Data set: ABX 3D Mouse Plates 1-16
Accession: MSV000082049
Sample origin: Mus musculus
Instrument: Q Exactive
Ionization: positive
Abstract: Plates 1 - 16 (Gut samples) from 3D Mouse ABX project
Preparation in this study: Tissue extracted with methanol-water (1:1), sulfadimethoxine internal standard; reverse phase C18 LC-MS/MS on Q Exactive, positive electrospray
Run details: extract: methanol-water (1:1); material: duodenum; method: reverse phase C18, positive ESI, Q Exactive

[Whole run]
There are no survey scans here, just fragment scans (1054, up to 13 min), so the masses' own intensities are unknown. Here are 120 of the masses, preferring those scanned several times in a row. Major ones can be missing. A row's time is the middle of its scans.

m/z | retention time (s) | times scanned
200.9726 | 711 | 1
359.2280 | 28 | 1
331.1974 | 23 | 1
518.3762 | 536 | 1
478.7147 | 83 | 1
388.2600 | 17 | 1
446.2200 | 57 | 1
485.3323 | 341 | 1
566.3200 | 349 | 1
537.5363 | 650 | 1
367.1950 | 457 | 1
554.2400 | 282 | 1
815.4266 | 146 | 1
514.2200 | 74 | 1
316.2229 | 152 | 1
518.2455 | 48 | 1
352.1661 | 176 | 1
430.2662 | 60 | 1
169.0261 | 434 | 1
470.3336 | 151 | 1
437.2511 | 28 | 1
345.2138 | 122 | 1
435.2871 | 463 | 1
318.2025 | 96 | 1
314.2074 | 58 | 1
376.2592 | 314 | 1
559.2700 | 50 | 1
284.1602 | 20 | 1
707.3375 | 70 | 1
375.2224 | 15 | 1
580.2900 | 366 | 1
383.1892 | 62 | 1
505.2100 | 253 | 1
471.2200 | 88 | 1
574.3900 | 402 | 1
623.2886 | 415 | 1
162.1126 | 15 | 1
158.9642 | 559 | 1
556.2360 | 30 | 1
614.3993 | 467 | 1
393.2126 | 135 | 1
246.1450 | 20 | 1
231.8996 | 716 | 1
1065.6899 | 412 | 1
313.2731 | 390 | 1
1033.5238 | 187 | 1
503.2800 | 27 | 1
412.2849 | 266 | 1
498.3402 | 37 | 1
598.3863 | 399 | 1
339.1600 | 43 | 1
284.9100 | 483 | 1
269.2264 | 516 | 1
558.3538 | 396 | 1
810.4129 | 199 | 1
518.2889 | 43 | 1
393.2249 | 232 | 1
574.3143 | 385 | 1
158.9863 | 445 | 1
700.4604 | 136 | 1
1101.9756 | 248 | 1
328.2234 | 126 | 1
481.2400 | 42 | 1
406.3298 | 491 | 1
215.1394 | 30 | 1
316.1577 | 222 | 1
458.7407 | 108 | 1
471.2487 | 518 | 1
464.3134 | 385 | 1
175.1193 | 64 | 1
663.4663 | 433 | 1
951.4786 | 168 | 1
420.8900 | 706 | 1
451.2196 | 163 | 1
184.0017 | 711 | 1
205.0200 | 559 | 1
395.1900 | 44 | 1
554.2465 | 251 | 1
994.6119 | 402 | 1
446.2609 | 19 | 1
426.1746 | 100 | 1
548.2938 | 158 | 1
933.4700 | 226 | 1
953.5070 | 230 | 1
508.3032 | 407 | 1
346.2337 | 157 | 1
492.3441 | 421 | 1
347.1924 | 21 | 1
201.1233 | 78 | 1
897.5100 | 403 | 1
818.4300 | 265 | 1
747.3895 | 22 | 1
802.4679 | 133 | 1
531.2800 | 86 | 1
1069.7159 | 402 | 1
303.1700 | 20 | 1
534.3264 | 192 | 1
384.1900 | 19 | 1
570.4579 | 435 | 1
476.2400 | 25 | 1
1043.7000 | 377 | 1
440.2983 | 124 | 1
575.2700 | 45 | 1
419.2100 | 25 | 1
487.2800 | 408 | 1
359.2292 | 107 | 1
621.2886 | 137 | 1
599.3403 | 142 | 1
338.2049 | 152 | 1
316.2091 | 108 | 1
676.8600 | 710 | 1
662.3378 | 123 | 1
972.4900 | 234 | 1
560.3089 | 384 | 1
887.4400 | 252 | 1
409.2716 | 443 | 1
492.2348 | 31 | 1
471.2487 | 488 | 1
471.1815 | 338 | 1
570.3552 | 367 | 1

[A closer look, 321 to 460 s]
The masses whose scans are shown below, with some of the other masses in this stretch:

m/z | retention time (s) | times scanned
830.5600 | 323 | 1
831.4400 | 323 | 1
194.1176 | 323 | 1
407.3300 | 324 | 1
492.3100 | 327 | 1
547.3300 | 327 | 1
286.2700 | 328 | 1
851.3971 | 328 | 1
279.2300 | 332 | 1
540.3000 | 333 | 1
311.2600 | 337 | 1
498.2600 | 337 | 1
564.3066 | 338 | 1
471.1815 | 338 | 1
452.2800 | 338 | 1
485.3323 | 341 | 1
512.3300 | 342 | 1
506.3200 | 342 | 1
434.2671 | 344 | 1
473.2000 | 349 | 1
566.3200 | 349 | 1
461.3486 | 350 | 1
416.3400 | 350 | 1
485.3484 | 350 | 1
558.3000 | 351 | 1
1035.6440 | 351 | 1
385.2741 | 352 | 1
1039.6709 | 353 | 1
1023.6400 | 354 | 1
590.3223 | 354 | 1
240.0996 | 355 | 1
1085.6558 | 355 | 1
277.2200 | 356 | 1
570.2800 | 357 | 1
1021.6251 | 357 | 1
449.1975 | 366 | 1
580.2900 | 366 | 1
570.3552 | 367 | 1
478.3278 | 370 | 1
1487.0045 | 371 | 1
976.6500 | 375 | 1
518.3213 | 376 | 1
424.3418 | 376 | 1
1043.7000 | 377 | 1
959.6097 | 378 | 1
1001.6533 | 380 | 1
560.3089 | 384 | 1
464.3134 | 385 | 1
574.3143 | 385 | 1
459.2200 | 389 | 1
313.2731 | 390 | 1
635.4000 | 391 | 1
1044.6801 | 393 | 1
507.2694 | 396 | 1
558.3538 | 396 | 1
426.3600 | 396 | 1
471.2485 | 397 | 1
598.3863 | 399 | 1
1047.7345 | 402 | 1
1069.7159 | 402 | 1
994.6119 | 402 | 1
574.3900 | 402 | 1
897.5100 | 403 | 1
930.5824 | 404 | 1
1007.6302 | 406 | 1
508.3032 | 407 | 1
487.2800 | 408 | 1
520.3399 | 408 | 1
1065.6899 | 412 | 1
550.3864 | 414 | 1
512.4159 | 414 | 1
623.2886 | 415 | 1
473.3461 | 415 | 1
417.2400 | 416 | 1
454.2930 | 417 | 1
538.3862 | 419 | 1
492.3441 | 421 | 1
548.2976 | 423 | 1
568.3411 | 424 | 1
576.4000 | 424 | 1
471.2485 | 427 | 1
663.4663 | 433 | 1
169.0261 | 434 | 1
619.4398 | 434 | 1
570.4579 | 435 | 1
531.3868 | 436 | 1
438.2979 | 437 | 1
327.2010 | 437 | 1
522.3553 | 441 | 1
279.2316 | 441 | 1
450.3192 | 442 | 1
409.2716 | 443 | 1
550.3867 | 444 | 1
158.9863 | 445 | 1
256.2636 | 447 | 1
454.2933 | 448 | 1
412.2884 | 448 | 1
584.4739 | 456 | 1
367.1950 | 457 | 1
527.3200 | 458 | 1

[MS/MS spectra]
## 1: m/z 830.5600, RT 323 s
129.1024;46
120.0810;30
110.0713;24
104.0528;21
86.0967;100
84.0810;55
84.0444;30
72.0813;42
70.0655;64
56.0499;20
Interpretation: By mass alone: 120.0810 C8H10N+, 110.0713 C5H8N3+, 86.0967 C5H12N+, 84.0810 C5H10N+, 84.0444 C4H6NO+, 72.0813 C4H10N+, 70.0655 C4H8N+, 56.0499 C3H6N+.

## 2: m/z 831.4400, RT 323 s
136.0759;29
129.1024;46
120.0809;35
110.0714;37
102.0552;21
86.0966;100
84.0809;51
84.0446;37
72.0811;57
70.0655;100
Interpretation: By mass alone: 136.0759 C8H10NO+, 120.0809 C8H10N+, 110.0714 C5H8N3+, 102.0552 C4H8NO2+, 86.0966 C5H12N+, 84.0809 C5H10N+, 84.0446 C4H6NO+, 72.0811 C4H10N+, 70.0655 C4H8N+.

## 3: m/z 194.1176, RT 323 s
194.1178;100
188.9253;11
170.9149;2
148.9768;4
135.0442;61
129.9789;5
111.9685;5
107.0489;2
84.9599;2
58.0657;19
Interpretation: [M]+ of C11H16NO2; best candidate, uncertain: (4-carboxyphenyl)methyl-trimethylazanium, C[N+](C)(C)Cc1ccc(C(=O)O)cc1. This scan alone may not settle the call. (p = 0.62).
Fragment ions: 194.1178 precursor | 135.0442 C8H7O2+ (loss of C3H9N) | 58.0657 C3H8N+
Chance of each structure for C11H16NO2 [M]+: (4-carboxyphenyl)methyl-trimethylazanium, C[N+](C)(C)Cc1ccc(C(=O)O)cc1 0.62 | (3-carboxyphenyl)methyl-trimethylazanium, C[N+](C)(C)Cc1cccc(C(=O)O)c1 0.03 | other 0.35

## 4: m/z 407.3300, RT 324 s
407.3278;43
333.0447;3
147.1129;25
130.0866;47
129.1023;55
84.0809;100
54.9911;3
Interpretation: By mass alone: 147.1129 C6H15N2O2+, 130.0866 C6H12NO2+, 84.0809 C5H10N+.

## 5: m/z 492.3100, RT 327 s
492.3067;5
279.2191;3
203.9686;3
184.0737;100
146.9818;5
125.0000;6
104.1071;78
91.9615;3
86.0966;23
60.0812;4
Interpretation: A weak lead: LPC 16:2, C24H46NO7P, [M+H]+. (p = 0.66).
Fragment ions: 492.3067 precursor | 184.0737 C5H15NO4P+ | 125.0000 C2H6O4P+ | 104.1071 C5H14NO+ | 86.0966 C5H12N+

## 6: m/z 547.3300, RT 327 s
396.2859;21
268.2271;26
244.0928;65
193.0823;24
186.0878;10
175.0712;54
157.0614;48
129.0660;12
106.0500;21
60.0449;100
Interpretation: By mass alone: 157.0614 C6H9N2O3+, 129.0660 C5H9N2O2+, 106.0500 C3H8NO3+, 60.0449 C2H6NO+.

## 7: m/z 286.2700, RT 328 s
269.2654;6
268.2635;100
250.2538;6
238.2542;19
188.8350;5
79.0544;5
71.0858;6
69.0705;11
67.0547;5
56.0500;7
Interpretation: By mass alone: 79.0544 C6H7+, 71.0858 C5H11+, 69.0705 C5H9+, 67.0547 C5H7+, 56.0500 C3H6N+.

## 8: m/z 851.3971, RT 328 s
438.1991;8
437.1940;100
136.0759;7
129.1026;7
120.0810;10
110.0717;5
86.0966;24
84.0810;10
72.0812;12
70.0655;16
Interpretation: By mass alone: 136.0759 C8H10NO+, 120.0810 C8H10N+, 110.0717 C5H8N3+, 86.0966 C5H12N+, 84.0810 C5H10N+, 72.0812 C4H10N+, 70.0655 C4H8N+.

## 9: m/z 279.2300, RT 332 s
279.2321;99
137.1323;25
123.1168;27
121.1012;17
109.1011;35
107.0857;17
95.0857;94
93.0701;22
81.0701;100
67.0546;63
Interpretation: Ranked ion formulas (unconfirmed): C16H32NaO2+ 0.09. By mass alone: 137.1323 C10H17+, 123.1168 C9H15+, 121.1012 C9H13+, 109.1011 C8H13+, 67.0546 C5H7+.

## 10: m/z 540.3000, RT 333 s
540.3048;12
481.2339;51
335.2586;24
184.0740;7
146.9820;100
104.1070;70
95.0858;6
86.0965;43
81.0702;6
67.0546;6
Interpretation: By mass alone: 104.1070 C5H14NO+, 95.0858 C7H11+, 86.0965 C5H12N+, 81.0702 C6H9+, 67.0546 C5H7+.

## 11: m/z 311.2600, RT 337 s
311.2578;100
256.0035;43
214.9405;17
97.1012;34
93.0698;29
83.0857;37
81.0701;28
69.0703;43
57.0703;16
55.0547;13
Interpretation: By mass alone: 97.1012 C7H13+, 93.0698 C7H9+, 83.0857 C6H11+, 81.0701 C6H9+, 69.0703 C5H9+, 57.0703 C4H9+, 55.0547 C4H7+.

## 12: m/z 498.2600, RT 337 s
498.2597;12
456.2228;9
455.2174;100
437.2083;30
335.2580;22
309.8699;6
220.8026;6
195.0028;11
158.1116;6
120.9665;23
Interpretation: A weak lead: LPE 18:3, C23H42NO7P, [M+Na]+. (p = 0.62).
Fragment ions: 498.2597 precursor | 455.2174 C21H37NaO7P+ (loss of C2H5N) | 437.2083 C21H35NaO6P+ (loss of C2H7NO) | 335.2580 C21H35O3+ | 195.0028 C3H9NaO6P+

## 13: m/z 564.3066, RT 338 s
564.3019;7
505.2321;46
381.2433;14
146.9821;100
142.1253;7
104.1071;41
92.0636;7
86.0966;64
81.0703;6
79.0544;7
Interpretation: Likely the lipid LPC 20:5 (C28H48NO7P, [M+Na]+). This scan alone may not settle the call. (p = 0.75).
Fragment ions: 564.3019 precursor | 505.2321 C25H39NaO7P+ (loss of C3H9N) | 381.2433 C25H33O3+ | 146.9821 C2H5NaO4P+ | 104.1071 C5H14NO+ | 86.0966 C5H12N+ | 81.0703 C6H9+ | 79.0544 C6H7+

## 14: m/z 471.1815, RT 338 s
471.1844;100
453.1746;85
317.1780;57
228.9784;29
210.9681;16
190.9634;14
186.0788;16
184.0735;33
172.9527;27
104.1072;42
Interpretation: By mass alone: 104.1072 C5H14NO+.

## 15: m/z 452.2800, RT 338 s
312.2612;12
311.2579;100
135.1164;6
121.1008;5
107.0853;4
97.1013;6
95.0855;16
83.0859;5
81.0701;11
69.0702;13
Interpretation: Composition C21H43NO7P+; not identified further. (p = 1.00).
Fragment ions: 311.2579 C19H35O3+ | 135.1164 C10H15+ | 121.1008 C9H13+ | 97.1013 C7H13+ | 95.0855 C7H11+ | 83.0859 C6H11+ | 81.0701 C6H9+ | 69.0702 C5H9+

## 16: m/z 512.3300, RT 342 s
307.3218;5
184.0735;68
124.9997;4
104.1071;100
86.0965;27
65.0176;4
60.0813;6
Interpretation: By mass alone: 104.1071 C5H14NO+, 86.0965 C5H12N+, 60.0813 C3H10N+.

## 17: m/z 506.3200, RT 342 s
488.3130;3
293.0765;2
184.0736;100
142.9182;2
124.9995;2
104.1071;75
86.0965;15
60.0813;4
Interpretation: Ranked ion formulas (unconfirmed): C25H45N3NaO6+ 0.12. By mass alone: 104.1071 C5H14NO+, 86.0965 C5H12N+.

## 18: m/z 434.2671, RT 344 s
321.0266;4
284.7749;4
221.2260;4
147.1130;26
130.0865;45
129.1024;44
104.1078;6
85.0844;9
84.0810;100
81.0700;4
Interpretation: A weak lead: CAR 16:2, C23H41NO4, [M+K]+. This ion alone may not settle the call. (p = 0.50).
Fragment ions: 130.0865 C6H12NO2+ | 104.1078 C5H14NO+ | 84.0810 C5H10N+ | 81.0700 C6H9+

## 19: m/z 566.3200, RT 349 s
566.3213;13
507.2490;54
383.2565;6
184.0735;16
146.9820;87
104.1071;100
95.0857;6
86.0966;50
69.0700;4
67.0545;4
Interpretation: Likely the lipid LPC 20:4 (C28H50NO7P, [M+Na]+). (p = 0.84).
Fragment ions: 566.3213 precursor | 507.2490 C25H41NaO7P+ (loss of C3H9N) | 146.9820 C2H5NaO4P+ | 104.1071 C5H14NO+ | 95.0857 C7H11+ | 86.0966 C5H12N+ | 69.0700 C5H9+ | 67.0545 C5H7+

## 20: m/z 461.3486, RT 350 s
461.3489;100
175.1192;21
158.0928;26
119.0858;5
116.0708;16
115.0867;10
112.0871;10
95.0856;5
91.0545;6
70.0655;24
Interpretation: Likely the lipid FA 20:4 amide of arginine (C26H44N4O3, [M+H]+). (p = 0.79).
Fragment ions: 461.3489 precursor | 175.1192 C6H15N4O2+ | 158.0928 C6H12N3O2+ | 119.0858 C9H11+ | 116.0708 C5H10NO2+ | 115.0867 C5H11N2O+ | 112.0871 C5H10N3+ | 95.0856 C7H11+ | 91.0545 C7H7+ | 70.0655 C4H8N+

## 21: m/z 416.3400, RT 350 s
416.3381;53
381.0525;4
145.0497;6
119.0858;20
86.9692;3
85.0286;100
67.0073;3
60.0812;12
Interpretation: By mass alone: 145.0497 C6H9O4+, 119.0858 C9H11+, 85.0286 C4H5O2+, 60.0812 C3H10N+.

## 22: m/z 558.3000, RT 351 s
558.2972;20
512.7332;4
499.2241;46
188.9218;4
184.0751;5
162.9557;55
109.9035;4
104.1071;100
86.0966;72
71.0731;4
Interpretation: By mass alone: 104.1071 C5H14NO+, 86.0966 C5H12N+.

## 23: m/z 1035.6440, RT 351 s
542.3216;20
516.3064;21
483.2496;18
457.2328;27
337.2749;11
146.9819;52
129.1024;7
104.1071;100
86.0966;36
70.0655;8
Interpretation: Likely the lipid LPC 18:3 (C26H48NO7P, [2M+H]+). This ion alone may not settle the call. (p = 0.72).
Fragment ions: 337.2749 C21H37O3+ | 104.1071 C5H14NO+ | 86.0966 C5H12N+ | 70.0655 C4H8N+

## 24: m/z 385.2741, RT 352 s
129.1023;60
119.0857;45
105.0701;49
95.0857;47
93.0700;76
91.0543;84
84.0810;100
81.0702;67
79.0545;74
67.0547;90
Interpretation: By mass alone: 119.0857 C9H11+, 105.0701 C8H9+, 95.0857 C7H11+, 93.0700 C7H9+, 91.0543 C7H7+, 84.0810 C5H10N+, 81.0702 C6H9+, 79.0545 C6H7+, 67.0547 C5H7+.

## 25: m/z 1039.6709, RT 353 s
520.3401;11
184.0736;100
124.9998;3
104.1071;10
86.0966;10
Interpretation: Ion formula probably C52H101N2O14P2+. (p = 0.80).
Fragment ions: 184.0736 C5H15NO4P+ | 104.1071 C5H14NO+ | 86.0966 C5H12N+

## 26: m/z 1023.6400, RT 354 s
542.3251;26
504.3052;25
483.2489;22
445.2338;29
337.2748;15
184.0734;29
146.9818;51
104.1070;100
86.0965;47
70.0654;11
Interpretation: By mass alone: 104.1070 C5H14NO+, 86.0965 C5H12N+, 70.0654 C4H8N+.

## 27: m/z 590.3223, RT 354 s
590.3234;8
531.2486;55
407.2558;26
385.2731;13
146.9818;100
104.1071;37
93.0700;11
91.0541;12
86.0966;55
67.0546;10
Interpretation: A weak lead: LPC 22:6, C30H50NO7P, [M+Na]+. (p = 0.61).
Fragment ions: 590.3234 precursor | 531.2486 C27H41NaO7P+ (loss of C3H9N) | 146.9818 C2H5NaO4P+ | 104.1071 C5H14NO+ | 93.0700 C7H9+ | 91.0541 C7H7+ | 86.0966 C5H12N+ | 67.0546 C5H7+

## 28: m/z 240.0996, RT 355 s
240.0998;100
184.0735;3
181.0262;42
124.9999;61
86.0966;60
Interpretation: Tentatively C[N+](C)(C)CCOP(=O)(O)OCCC=O or a related isomer (C8H19NO5P, [M]+). (p = 0.50). Class: Organic phosphoric acids and derivatives.
Fragment ions: 240.0998 precursor | 184.0735 C5H15NO4P+ (loss of C3H4O) | 181.0262 C5H10O5P+ (loss of C3H9N) | 124.9999 C2H6O4P+ | 86.0966 C5H12N+

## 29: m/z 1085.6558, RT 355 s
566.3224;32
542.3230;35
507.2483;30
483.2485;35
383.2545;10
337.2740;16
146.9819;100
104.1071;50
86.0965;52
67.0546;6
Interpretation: A weak lead: LPC 19:3, C27H50NO7P, [2M+Na]+. This ion alone may not settle the call. (p = 0.68).
Fragment ions: 146.9819 C2H5NaO4P+ | 104.1071 C5H14NO+ | 86.0965 C5H12N+ | 67.0546 C5H7+

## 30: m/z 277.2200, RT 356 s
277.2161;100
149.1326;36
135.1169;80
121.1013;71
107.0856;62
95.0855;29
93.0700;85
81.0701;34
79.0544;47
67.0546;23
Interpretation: Ranked ion formulas (unconfirmed): C15H33O2S+ 0.24. By mass alone: 67.0546 C5H7+.

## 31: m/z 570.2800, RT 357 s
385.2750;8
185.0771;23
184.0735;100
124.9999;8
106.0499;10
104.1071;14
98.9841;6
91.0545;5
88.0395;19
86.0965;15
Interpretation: A weak lead: LPS 22:6, C28H44NO9P, [M+H]+. (p = 0.61).
Fragment ions: 385.2750 C25H37O3+ | 184.0735 C5H15NO4P+ | 124.9999 C2H6O4P+ | 106.0499 C3H8NO3+ | 104.1071 C5H14NO+ | 98.9841 H4O4P+ | 91.0545 C7H7+ | 88.0395 C3H6NO2+ | 86.0965 C5H12N+

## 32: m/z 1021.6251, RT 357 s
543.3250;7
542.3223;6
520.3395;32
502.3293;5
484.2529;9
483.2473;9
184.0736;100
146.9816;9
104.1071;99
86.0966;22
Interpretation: By mass alone: 104.1071 C5H14NO+, 86.0966 C5H12N+.

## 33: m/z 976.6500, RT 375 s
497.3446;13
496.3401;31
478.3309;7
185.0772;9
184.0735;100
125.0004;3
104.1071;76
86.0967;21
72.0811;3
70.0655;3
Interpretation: By mass alone: 104.1071 C5H14NO+, 86.0967 C5H12N+.

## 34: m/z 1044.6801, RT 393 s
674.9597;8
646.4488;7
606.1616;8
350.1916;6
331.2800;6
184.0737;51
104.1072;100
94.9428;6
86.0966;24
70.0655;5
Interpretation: By mass alone: 104.1072 C5H14NO+, 86.0966 C5H12N+, 70.0655 C4H8N+.

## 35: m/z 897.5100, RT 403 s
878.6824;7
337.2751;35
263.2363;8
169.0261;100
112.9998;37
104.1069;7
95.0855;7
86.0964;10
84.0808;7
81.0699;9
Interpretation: By mass alone: 104.1069 C5H14NO+, 95.0855 C7H11+, 86.0964 C5H12N+, 84.0808 C5H10N+, 81.0699 C6H9+.

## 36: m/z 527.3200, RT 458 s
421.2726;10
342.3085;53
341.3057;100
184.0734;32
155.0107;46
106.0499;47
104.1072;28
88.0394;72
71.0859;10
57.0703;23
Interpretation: A weak lead: LPS 18:0, C24H48NO9P, [M+H]+. The selected precursor is its M+1 isotope peak. (p = 0.58)

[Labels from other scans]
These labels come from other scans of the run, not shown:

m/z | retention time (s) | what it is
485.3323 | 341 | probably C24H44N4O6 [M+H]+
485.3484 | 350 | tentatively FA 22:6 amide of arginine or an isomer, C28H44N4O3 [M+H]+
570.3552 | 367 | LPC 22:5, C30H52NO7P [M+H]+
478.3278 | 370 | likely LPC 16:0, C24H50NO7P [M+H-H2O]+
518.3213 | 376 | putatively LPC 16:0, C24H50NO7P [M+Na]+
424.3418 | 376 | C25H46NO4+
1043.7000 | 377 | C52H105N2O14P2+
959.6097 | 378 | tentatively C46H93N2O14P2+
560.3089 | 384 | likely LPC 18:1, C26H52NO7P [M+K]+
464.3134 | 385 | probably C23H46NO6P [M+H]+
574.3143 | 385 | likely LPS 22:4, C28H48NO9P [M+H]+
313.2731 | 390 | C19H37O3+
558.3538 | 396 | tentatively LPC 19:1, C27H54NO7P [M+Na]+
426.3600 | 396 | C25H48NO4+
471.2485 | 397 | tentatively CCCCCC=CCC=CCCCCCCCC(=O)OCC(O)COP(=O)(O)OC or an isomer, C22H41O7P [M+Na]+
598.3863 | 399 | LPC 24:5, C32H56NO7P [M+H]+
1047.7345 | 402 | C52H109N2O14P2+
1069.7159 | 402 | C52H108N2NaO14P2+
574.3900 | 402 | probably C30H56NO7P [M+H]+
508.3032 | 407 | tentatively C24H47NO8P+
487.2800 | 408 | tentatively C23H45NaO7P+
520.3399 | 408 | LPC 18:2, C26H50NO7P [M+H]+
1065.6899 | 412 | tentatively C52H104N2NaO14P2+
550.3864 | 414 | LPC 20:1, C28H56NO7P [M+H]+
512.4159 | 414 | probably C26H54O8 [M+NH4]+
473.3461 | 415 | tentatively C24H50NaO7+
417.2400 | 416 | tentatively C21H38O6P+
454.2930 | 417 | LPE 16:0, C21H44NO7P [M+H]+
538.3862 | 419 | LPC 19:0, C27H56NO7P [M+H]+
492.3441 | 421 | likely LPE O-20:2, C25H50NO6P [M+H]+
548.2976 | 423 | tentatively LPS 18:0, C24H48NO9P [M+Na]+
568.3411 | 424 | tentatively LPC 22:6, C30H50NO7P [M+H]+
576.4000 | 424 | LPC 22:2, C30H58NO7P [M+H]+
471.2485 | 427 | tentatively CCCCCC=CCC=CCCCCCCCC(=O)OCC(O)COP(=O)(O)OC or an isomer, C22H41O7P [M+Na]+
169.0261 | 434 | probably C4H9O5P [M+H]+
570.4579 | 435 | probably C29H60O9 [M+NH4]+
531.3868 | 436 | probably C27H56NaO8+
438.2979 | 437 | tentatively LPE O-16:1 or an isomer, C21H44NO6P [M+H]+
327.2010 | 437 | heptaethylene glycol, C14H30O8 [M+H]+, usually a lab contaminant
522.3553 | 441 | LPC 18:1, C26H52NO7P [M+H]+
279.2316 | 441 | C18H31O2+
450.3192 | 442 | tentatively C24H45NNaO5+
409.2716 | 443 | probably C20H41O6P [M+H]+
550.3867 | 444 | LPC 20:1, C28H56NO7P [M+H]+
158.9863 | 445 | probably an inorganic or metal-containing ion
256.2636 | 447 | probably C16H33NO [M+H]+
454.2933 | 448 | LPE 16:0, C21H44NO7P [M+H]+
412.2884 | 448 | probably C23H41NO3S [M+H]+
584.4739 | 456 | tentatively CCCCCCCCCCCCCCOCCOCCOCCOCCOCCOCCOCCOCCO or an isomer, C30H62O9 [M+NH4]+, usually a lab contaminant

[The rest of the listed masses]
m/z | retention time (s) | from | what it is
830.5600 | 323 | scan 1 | unlabelled
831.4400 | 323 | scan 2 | unlabelled
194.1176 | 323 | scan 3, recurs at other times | tentatively (4-carboxyphenyl)methyl-trimethylazanium, C11H16NO2 [M]+, usually a lab contaminant (perhaps background, or a peak's tail)
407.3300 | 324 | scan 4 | unlabelled
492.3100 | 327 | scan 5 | tentatively LPC 16:2, C24H46NO7P [M+H]+
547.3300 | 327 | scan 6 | unlabelled
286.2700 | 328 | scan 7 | unlabelled
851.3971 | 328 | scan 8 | unlabelled
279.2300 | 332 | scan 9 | unlabelled
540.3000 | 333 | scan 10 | unlabelled
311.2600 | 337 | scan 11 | unlabelled
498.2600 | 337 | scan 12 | tentatively LPE 18:3, C23H42NO7P [M+Na]+
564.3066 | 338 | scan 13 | likely LPC 20:5, C28H48NO7P [M+Na]+
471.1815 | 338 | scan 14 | unlabelled
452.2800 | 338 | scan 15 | C21H43NO7P+
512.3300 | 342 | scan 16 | unlabelled
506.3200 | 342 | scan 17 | unlabelled
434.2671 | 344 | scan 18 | tentatively CAR 16:2, C23H41NO4 [M+K]+
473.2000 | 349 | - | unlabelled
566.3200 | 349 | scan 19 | likely LPC 20:4, C28H50NO7P [M+Na]+
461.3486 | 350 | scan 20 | likely FA 20:4 amide of arginine, C26H44N4O3 [M+H]+
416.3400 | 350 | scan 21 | unlabelled
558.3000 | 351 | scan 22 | unlabelled
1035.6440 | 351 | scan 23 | likely LPC 18:3, C26H48NO7P [2M+H]+
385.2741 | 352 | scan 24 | unlabelled
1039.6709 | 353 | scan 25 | tentatively C52H101N2O14P2+
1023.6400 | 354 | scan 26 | unlabelled
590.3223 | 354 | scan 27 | tentatively LPC 22:6, C30H50NO7P [M+Na]+
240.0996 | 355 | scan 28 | tentatively C[N+](C)(C)CCOP(=O)(O)OCCC=O or an isomer, C8H19NO5P [M]+
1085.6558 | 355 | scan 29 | tentatively LPC 19:3, C27H50NO7P [2M+Na]+
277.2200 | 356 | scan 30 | unlabelled
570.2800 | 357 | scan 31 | tentatively LPS 22:6, C28H44NO9P [M+H]+
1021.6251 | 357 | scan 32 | unlabelled
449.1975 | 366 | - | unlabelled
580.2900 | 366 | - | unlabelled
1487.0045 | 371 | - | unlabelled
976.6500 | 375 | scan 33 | unlabelled
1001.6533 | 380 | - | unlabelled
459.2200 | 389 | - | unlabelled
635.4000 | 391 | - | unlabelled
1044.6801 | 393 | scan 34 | unlabelled
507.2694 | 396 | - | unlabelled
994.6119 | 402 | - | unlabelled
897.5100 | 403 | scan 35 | unlabelled
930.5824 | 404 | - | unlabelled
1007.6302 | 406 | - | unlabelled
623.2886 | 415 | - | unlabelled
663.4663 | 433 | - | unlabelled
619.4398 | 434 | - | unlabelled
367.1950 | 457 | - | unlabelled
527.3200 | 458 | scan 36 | perhaps an isotope peak of C24H49NO9P+